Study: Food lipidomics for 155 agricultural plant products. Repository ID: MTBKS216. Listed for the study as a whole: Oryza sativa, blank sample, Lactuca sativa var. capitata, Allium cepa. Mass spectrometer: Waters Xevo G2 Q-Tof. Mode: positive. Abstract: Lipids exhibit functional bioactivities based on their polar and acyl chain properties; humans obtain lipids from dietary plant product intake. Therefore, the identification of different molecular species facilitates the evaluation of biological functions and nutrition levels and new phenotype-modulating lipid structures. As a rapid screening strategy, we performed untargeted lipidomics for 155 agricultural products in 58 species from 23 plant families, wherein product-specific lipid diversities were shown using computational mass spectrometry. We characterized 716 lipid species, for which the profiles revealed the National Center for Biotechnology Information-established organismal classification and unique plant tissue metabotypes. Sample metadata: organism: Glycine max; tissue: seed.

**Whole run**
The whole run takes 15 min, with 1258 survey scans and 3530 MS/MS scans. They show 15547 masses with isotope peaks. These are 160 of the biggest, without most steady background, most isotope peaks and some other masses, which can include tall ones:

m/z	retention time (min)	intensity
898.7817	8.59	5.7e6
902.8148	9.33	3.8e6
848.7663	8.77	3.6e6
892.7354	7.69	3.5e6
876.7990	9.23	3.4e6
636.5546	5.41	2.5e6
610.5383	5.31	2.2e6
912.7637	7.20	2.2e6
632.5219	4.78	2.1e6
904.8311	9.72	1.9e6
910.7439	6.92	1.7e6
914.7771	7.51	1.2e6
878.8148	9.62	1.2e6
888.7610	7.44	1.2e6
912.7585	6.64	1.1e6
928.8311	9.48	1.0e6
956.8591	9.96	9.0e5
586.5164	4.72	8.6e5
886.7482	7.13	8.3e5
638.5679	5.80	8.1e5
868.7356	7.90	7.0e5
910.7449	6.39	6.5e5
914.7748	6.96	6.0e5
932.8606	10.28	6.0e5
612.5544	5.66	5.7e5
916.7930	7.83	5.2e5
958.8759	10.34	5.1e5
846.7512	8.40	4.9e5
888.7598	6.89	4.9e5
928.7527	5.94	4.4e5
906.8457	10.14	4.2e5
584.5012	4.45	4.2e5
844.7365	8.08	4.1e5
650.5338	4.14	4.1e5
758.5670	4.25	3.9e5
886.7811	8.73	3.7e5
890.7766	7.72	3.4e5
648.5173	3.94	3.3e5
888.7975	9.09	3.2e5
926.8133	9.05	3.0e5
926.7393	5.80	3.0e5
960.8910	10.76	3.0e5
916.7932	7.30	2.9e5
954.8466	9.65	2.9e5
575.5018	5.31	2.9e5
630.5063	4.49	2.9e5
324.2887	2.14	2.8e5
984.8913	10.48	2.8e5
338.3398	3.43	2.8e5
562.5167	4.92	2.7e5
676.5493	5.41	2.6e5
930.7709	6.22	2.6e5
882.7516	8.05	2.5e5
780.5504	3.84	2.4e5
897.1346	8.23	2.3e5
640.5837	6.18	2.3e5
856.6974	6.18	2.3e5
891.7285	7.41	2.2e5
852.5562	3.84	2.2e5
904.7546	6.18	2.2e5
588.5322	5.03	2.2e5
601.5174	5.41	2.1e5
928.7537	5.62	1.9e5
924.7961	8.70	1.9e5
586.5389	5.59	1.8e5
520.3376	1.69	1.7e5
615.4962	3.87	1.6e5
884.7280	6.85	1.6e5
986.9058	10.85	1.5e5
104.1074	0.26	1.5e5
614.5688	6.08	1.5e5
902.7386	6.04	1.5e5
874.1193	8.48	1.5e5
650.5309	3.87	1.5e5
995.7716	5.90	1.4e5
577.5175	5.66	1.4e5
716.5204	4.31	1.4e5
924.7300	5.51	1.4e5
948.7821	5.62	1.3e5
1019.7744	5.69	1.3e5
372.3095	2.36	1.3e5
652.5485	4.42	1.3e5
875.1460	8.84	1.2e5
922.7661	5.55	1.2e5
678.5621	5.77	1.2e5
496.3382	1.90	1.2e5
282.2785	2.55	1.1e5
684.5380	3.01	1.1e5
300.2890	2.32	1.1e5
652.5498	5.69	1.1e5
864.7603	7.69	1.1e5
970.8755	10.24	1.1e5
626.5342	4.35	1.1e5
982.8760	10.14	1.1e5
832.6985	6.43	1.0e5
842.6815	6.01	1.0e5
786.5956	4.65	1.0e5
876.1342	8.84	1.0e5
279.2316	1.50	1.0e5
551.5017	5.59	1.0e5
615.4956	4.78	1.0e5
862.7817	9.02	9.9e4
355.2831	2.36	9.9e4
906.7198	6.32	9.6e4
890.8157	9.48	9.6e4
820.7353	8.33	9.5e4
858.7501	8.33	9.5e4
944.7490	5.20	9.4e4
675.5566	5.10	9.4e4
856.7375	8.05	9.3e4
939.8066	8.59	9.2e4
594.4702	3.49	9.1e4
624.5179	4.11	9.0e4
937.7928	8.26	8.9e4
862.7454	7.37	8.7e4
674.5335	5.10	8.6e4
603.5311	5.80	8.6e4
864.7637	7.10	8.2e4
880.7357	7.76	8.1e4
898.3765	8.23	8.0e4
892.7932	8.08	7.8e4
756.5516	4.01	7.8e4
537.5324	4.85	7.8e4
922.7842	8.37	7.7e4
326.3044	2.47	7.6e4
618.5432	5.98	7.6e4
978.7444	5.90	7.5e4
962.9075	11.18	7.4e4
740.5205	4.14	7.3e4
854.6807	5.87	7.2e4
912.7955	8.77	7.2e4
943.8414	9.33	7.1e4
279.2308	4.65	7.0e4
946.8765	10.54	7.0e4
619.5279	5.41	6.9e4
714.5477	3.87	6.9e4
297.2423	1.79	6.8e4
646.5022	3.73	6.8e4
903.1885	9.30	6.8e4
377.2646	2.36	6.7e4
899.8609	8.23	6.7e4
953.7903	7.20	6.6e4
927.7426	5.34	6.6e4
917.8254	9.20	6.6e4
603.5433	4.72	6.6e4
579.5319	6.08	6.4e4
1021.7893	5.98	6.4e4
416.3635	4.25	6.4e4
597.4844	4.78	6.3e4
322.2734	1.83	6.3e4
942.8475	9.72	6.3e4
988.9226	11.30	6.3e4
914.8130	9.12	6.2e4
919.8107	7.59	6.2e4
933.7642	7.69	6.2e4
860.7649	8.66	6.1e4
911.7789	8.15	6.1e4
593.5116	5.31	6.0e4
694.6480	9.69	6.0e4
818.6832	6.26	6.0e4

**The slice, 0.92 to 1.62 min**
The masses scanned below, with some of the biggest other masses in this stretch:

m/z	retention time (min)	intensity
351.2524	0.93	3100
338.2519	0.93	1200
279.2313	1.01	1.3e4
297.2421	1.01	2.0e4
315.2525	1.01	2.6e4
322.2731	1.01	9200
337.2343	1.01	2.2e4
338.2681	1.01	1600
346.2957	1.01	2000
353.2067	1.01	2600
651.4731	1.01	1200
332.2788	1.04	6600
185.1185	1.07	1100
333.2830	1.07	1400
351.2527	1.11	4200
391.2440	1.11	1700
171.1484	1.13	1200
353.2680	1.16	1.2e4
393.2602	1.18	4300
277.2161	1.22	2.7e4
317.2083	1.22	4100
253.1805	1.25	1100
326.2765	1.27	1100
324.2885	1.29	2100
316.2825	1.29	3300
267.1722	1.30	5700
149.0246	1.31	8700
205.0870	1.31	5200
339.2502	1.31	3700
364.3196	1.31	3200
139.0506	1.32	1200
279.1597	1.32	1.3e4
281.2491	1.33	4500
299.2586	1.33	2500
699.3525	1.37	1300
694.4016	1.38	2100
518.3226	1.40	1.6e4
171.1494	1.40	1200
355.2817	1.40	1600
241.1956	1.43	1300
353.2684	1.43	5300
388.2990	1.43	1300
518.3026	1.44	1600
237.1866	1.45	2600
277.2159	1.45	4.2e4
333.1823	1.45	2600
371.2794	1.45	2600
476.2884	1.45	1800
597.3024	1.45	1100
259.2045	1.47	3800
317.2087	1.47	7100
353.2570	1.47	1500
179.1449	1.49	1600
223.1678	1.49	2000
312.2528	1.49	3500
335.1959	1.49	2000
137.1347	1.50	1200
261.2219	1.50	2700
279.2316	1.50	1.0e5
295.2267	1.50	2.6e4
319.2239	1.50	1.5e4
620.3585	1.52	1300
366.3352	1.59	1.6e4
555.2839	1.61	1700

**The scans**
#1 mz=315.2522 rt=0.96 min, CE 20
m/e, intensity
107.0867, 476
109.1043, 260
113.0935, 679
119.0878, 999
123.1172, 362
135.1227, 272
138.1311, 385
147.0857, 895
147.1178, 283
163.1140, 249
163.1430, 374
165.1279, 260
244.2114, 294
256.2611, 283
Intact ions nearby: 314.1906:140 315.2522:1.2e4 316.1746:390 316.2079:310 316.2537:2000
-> Best ion formula, uncertain: C18H35O4+. Much of the strong signal is not assigned to this ion.

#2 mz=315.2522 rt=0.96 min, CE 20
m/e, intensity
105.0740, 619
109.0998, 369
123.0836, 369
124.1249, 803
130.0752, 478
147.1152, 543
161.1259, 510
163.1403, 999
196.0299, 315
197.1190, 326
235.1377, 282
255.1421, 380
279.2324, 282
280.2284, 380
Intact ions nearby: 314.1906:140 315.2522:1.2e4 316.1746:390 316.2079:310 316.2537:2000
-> Best ion formula, uncertain: C18H35O4+. Much of the strong signal is not assigned to this ion.

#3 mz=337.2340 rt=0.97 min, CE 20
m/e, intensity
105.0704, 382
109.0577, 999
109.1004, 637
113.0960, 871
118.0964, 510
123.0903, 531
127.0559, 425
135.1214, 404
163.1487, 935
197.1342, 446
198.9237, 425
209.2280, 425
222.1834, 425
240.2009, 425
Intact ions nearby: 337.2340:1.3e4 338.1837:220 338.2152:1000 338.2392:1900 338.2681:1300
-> Comes out with scan 1, and together they fit one molecule, C18H34O4, as [M+H]+ there and [M+Na]+ here. That would make the ion C18H34NaO4+.

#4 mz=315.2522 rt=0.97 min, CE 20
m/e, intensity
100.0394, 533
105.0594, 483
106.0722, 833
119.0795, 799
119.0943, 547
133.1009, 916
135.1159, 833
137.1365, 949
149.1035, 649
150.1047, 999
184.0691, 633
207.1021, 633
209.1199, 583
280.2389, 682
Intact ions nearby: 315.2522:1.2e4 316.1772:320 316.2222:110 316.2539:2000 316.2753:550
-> Best ion formula, uncertain: C18H35O4+. Much of the strong signal is not assigned to this ion.

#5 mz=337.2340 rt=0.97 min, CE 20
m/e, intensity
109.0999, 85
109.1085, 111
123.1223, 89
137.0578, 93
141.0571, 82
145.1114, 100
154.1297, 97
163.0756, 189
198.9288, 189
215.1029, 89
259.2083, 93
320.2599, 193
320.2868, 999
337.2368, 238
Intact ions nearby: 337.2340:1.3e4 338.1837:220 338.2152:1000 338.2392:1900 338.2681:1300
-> Comes out with scan 1, and the two masses fit one molecule, C18H34O4, as [M+H]+ there and [M+Na]+ here. That would make the ion C18H34NaO4+.

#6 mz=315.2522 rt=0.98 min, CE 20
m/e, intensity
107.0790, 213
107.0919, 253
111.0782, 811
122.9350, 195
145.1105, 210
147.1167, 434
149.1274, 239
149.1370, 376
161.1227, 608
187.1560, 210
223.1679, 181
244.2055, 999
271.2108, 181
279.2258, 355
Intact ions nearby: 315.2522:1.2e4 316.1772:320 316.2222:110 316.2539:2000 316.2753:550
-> Best ion formula, uncertain: C18H35O4+. This ion alone may not settle the call. Much of the strong signal is not assigned to this ion.

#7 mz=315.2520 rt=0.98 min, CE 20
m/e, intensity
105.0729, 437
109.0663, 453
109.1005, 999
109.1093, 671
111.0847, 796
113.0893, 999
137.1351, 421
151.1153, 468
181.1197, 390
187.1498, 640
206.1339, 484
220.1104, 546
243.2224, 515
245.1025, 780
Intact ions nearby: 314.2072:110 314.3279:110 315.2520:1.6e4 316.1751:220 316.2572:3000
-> Best ion formula, uncertain: C18H35O4+. Much of the strong signal is not assigned to this ion.

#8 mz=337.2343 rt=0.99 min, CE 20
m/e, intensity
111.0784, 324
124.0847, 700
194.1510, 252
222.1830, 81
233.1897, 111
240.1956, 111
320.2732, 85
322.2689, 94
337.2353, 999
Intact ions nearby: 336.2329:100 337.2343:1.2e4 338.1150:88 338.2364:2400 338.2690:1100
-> Comes out with scan 1, and together they fit one molecule, C18H34O4, as [M+H]+ there and [M+Na]+ here. So this ion is probably C18H34NaO4+.

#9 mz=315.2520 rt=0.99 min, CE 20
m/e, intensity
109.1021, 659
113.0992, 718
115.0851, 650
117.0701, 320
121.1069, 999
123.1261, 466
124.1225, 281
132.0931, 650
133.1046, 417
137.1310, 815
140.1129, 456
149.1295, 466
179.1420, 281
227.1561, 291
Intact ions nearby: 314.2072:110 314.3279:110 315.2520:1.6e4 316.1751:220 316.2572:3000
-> Best ion formula, uncertain: C18H35O4+. Much of the strong signal is not assigned to this ion.

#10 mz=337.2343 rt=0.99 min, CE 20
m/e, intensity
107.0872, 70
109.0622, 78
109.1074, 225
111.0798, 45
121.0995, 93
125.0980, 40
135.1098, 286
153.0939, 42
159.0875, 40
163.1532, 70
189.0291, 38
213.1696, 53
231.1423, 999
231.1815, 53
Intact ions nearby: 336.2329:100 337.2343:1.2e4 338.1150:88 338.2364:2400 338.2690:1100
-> Elutes with scan 1, and the two masses fit one molecule, C18H34O4, as [M+H]+ there and [M+Na]+ here. The ion is then C18H34NaO4+.

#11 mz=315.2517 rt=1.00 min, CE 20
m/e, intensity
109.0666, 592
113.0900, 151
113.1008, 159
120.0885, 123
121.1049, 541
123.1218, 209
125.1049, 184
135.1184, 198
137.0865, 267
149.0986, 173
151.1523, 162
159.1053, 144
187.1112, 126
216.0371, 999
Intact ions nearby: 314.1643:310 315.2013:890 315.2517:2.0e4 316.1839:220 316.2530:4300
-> Best ion formula, uncertain: C18H35O4+. Much of the strong signal is not assigned to this ion.

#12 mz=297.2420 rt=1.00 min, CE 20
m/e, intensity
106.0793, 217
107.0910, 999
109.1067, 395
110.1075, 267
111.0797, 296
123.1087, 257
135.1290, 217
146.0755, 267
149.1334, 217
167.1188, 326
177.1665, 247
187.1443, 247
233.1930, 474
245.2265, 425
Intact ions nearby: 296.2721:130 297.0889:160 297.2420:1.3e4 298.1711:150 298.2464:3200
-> Best ion formula, uncertain: C18H33O3+. This ion alone may not settle the call. Much of the strong signal is not assigned to this ion.

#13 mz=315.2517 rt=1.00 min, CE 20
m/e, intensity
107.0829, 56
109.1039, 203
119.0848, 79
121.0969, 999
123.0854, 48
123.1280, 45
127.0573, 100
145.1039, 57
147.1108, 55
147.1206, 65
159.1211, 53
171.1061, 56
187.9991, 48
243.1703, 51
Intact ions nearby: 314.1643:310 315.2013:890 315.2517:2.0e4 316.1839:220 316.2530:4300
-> Best ion formula, uncertain: C18H35O4+. Much of the strong signal is not assigned to this ion.

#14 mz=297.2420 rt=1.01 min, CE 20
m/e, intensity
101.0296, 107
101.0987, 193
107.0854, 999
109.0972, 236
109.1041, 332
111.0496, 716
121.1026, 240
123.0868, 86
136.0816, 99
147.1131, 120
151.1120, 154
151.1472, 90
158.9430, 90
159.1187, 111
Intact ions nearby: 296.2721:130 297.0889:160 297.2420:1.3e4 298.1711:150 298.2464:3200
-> Best ion formula, uncertain: C18H33O3+. Much of the strong signal is not assigned to this ion.

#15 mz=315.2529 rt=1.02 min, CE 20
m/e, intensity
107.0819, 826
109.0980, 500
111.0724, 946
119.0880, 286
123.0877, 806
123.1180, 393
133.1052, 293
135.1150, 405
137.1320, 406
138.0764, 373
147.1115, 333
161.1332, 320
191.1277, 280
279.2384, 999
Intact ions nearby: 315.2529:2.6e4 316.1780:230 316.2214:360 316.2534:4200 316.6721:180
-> Best ion formula, uncertain: C18H35O4+. This ion alone may not settle the call. Much of the strong signal is not assigned to this ion.

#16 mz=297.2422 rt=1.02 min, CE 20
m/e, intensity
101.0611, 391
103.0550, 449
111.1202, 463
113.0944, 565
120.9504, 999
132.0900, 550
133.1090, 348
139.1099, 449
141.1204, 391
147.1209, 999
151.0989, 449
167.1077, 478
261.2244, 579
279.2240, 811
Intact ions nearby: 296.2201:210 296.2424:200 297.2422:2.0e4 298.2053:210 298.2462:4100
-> Best ion formula, uncertain: C18H33O3+. A better scan would help confirm this. Much of the strong signal is not assigned to this ion.

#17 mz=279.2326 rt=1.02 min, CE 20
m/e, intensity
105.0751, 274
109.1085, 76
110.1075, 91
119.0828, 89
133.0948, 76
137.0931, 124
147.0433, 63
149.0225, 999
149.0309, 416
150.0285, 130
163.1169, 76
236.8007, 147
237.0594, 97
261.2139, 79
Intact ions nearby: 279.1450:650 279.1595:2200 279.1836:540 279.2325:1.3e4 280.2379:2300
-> Elutes with scan 2, which has this ion among its fragments, so it may be a piece formed before the scan. From this scan alone: Best ion formula, uncertain: C18H31O2+. This ion alone may not settle the call. Much of the strong signal is not assigned to this ion.

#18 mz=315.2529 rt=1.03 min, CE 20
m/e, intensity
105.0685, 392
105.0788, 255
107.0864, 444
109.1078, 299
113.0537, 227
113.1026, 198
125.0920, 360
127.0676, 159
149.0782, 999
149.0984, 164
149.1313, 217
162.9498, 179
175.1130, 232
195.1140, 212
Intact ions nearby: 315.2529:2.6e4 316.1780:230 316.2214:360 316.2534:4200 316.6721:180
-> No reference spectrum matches. No confident formula. Fragments with one fitting formula: 107.0864 C8H11+.

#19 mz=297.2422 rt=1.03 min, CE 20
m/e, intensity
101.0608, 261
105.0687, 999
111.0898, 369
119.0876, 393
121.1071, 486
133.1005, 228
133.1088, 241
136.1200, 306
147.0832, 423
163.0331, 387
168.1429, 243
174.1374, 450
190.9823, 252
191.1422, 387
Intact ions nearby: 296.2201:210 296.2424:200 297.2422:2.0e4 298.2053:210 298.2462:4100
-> Best ion formula, uncertain: C18H33O3+. Much of the strong signal is not assigned to this ion.

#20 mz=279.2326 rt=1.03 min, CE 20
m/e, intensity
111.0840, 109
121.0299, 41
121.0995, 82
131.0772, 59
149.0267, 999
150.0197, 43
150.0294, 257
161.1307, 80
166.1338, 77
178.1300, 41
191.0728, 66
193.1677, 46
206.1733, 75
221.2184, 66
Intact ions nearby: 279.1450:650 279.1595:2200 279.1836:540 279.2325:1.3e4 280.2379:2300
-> Appears at about the same time as scan 2, which has this ion among its fragments, so it may be a piece formed before the scan. Going by this scan only: Best ion formula, uncertain: C18H31O2+. This ion alone may not settle the call. Much of the strong signal is not assigned to this ion.

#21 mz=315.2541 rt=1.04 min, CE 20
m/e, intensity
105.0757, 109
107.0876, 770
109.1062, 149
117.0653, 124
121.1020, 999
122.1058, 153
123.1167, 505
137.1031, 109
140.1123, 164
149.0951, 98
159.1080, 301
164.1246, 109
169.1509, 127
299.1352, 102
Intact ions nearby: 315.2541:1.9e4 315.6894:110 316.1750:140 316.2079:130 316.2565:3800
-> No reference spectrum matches. No confident formula.

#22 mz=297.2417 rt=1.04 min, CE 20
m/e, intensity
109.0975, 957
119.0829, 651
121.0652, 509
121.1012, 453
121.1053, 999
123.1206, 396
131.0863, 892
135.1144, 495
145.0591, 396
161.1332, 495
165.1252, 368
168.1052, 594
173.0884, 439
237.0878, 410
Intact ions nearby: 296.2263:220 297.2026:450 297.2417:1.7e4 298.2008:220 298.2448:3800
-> Best ion formula, uncertain: C18H33O3+. A better scan would help confirm this. Much of the strong signal is not assigned to this ion.

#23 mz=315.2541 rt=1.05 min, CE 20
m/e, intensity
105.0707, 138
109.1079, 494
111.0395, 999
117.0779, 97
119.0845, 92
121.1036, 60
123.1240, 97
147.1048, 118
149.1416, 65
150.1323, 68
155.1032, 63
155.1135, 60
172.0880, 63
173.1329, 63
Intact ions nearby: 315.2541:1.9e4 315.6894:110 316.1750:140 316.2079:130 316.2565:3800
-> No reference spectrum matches. No confident formula. Fragments with one fitting formula: 105.0707 C8H9+.

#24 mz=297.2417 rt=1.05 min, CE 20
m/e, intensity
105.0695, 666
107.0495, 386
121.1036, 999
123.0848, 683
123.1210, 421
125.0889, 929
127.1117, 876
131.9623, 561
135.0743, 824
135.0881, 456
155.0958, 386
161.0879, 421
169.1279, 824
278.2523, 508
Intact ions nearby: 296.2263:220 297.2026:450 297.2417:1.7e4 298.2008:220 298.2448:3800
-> Best ion formula, uncertain: C18H33O3+. A better scan would help confirm this. Much of the strong signal is not assigned to this ion.

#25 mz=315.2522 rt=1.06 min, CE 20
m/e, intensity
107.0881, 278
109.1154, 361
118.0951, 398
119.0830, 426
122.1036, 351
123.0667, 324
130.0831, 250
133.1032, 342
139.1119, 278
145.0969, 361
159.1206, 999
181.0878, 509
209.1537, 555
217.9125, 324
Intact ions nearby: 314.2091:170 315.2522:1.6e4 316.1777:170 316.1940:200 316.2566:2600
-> Best ion formula, uncertain: C18H35O4+. This ion alone may not settle the call. Much of the strong signal is not assigned to this ion.

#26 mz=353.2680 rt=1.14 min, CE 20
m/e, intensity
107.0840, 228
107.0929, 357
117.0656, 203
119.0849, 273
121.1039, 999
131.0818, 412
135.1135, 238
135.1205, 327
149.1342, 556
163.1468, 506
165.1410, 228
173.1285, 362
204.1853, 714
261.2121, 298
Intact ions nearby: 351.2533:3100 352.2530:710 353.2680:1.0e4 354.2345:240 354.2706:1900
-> Best ion formula, uncertain: C21H37O4+. A better scan would help confirm this. Much of the strong signal is not assigned to this ion.

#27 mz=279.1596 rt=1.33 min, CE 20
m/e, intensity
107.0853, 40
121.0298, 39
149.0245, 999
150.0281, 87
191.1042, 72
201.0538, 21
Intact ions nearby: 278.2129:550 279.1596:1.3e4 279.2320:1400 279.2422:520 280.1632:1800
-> Composition C16H23O4+; not identified further. A better scan would help confirm this.

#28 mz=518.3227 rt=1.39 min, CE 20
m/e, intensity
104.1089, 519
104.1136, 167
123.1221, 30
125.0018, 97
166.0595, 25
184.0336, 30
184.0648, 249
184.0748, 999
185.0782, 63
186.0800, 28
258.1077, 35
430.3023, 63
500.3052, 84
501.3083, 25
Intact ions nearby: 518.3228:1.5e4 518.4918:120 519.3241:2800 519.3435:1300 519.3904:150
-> A weak lead: LPC 18:3, C26H48NO7P, [M+H]+. A better scan would help confirm this.
Fragment ions:
  m/z 184.0748 C12H10NO+

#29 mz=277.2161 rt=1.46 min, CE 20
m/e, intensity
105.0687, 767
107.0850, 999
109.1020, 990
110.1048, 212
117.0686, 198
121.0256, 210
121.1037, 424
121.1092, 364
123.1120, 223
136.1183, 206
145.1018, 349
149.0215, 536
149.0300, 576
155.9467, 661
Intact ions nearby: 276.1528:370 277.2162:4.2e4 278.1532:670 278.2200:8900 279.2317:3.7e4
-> Best ion formula, uncertain: C18H29O2+. Much of the strong signal is not assigned to this ion.

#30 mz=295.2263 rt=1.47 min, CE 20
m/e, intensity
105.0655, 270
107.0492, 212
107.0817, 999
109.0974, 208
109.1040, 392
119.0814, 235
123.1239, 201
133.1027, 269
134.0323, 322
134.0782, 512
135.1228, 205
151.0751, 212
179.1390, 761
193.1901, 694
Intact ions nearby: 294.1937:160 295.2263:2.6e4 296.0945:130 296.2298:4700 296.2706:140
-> Best ion formula, uncertain: C18H31O3+. Much of the strong signal is not assigned to this ion.

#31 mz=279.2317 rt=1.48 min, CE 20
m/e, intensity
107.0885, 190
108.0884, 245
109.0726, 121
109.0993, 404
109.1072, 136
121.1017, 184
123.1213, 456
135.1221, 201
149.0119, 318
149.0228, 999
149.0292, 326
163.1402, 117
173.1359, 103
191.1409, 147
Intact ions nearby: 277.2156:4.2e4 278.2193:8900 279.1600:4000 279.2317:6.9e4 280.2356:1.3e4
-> Best ion formula, uncertain: C18H31O2+. A better scan would help confirm this. Much of the strong signal is not assigned to this ion.

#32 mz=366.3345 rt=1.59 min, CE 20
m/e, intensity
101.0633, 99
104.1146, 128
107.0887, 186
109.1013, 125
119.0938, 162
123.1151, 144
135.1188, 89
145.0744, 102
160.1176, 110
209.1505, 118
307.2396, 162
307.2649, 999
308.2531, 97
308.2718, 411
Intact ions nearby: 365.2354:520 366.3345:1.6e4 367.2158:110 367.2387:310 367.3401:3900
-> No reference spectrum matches. Formula candidates: C23H44NO2+ 0.42. Fragments with one fitting formula: 109.1013 C8H13+.

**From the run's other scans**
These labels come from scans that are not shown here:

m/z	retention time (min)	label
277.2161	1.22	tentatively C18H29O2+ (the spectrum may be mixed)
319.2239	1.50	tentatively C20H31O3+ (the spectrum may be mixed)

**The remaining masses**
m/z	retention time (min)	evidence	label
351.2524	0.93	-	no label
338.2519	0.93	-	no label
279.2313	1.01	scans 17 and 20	tentatively C18H31O2+ (the spectrum may be mixed)
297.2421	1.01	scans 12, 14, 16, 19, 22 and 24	tentatively C18H33O3+ (the spectrum may be mixed)
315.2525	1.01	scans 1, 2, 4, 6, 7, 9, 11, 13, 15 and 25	tentatively C18H35O4+ (the spectrum may be mixed), which with 337.2343, 332.2788 and 353.2067 fits [M+H]+ of C18H34O4
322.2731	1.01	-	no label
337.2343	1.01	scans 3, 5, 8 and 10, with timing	probably [M+Na]+ of the molecule that gives 315.2525 (tentatively C18H34O4)
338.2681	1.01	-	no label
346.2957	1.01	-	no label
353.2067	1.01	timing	probably [M+K]+ of the molecule that gives 315.2525 (tentatively C18H34O4)
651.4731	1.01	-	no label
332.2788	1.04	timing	probably [M+NH4]+ of the molecule that gives 315.2525 (tentatively C18H34O4)
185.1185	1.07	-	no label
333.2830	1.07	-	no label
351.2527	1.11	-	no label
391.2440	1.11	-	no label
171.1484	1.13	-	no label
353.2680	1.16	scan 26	tentatively C21H37O4+ (the spectrum may be mixed)
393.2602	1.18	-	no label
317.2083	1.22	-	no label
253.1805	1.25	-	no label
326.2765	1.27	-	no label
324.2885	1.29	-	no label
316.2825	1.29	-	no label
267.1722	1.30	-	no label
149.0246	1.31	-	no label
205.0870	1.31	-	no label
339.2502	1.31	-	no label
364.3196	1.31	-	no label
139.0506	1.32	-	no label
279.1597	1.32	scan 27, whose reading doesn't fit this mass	no label
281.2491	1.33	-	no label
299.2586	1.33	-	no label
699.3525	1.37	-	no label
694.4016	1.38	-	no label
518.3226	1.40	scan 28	tentatively LPC 18:3, C26H48NO7P [M+H]+
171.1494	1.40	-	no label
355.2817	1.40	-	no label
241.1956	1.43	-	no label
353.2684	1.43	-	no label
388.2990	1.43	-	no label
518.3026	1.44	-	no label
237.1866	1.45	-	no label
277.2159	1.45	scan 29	tentatively C18H29O2+ (the spectrum may be mixed)
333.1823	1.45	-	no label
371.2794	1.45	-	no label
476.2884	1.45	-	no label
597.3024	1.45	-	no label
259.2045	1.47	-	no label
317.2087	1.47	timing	probably [M+Na]+ of the molecule that gives 295.2267 (tentatively C18H30O3)
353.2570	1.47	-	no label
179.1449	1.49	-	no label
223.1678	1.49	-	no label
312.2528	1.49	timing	probably [M+NH4]+ of the molecule that gives 295.2267 (tentatively C18H30O3)
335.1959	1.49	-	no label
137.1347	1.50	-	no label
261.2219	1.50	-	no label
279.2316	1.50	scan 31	tentatively C18H31O2+ (the spectrum may be mixed)
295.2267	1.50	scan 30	tentatively C18H31O3+ (the spectrum may be mixed), which with 317.2087 and 312.2528 fits [M+H]+ of C18H30O3
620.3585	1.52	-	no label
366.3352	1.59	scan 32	no label
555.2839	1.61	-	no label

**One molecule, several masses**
- At 1.01 min, 4 masses probably come from one molecule, C18H34O4: 315.2525 [M+H]+, 337.2343 [M+Na]+, 332.2788 [M+NH4]+ and 353.2067 [M+K]+.
- At 1.50 min, 3 masses probably come from one molecule, C18H30O3: 295.2267 [M+H]+, 317.2087 [M+Na]+ and 312.2528 [M+NH4]+.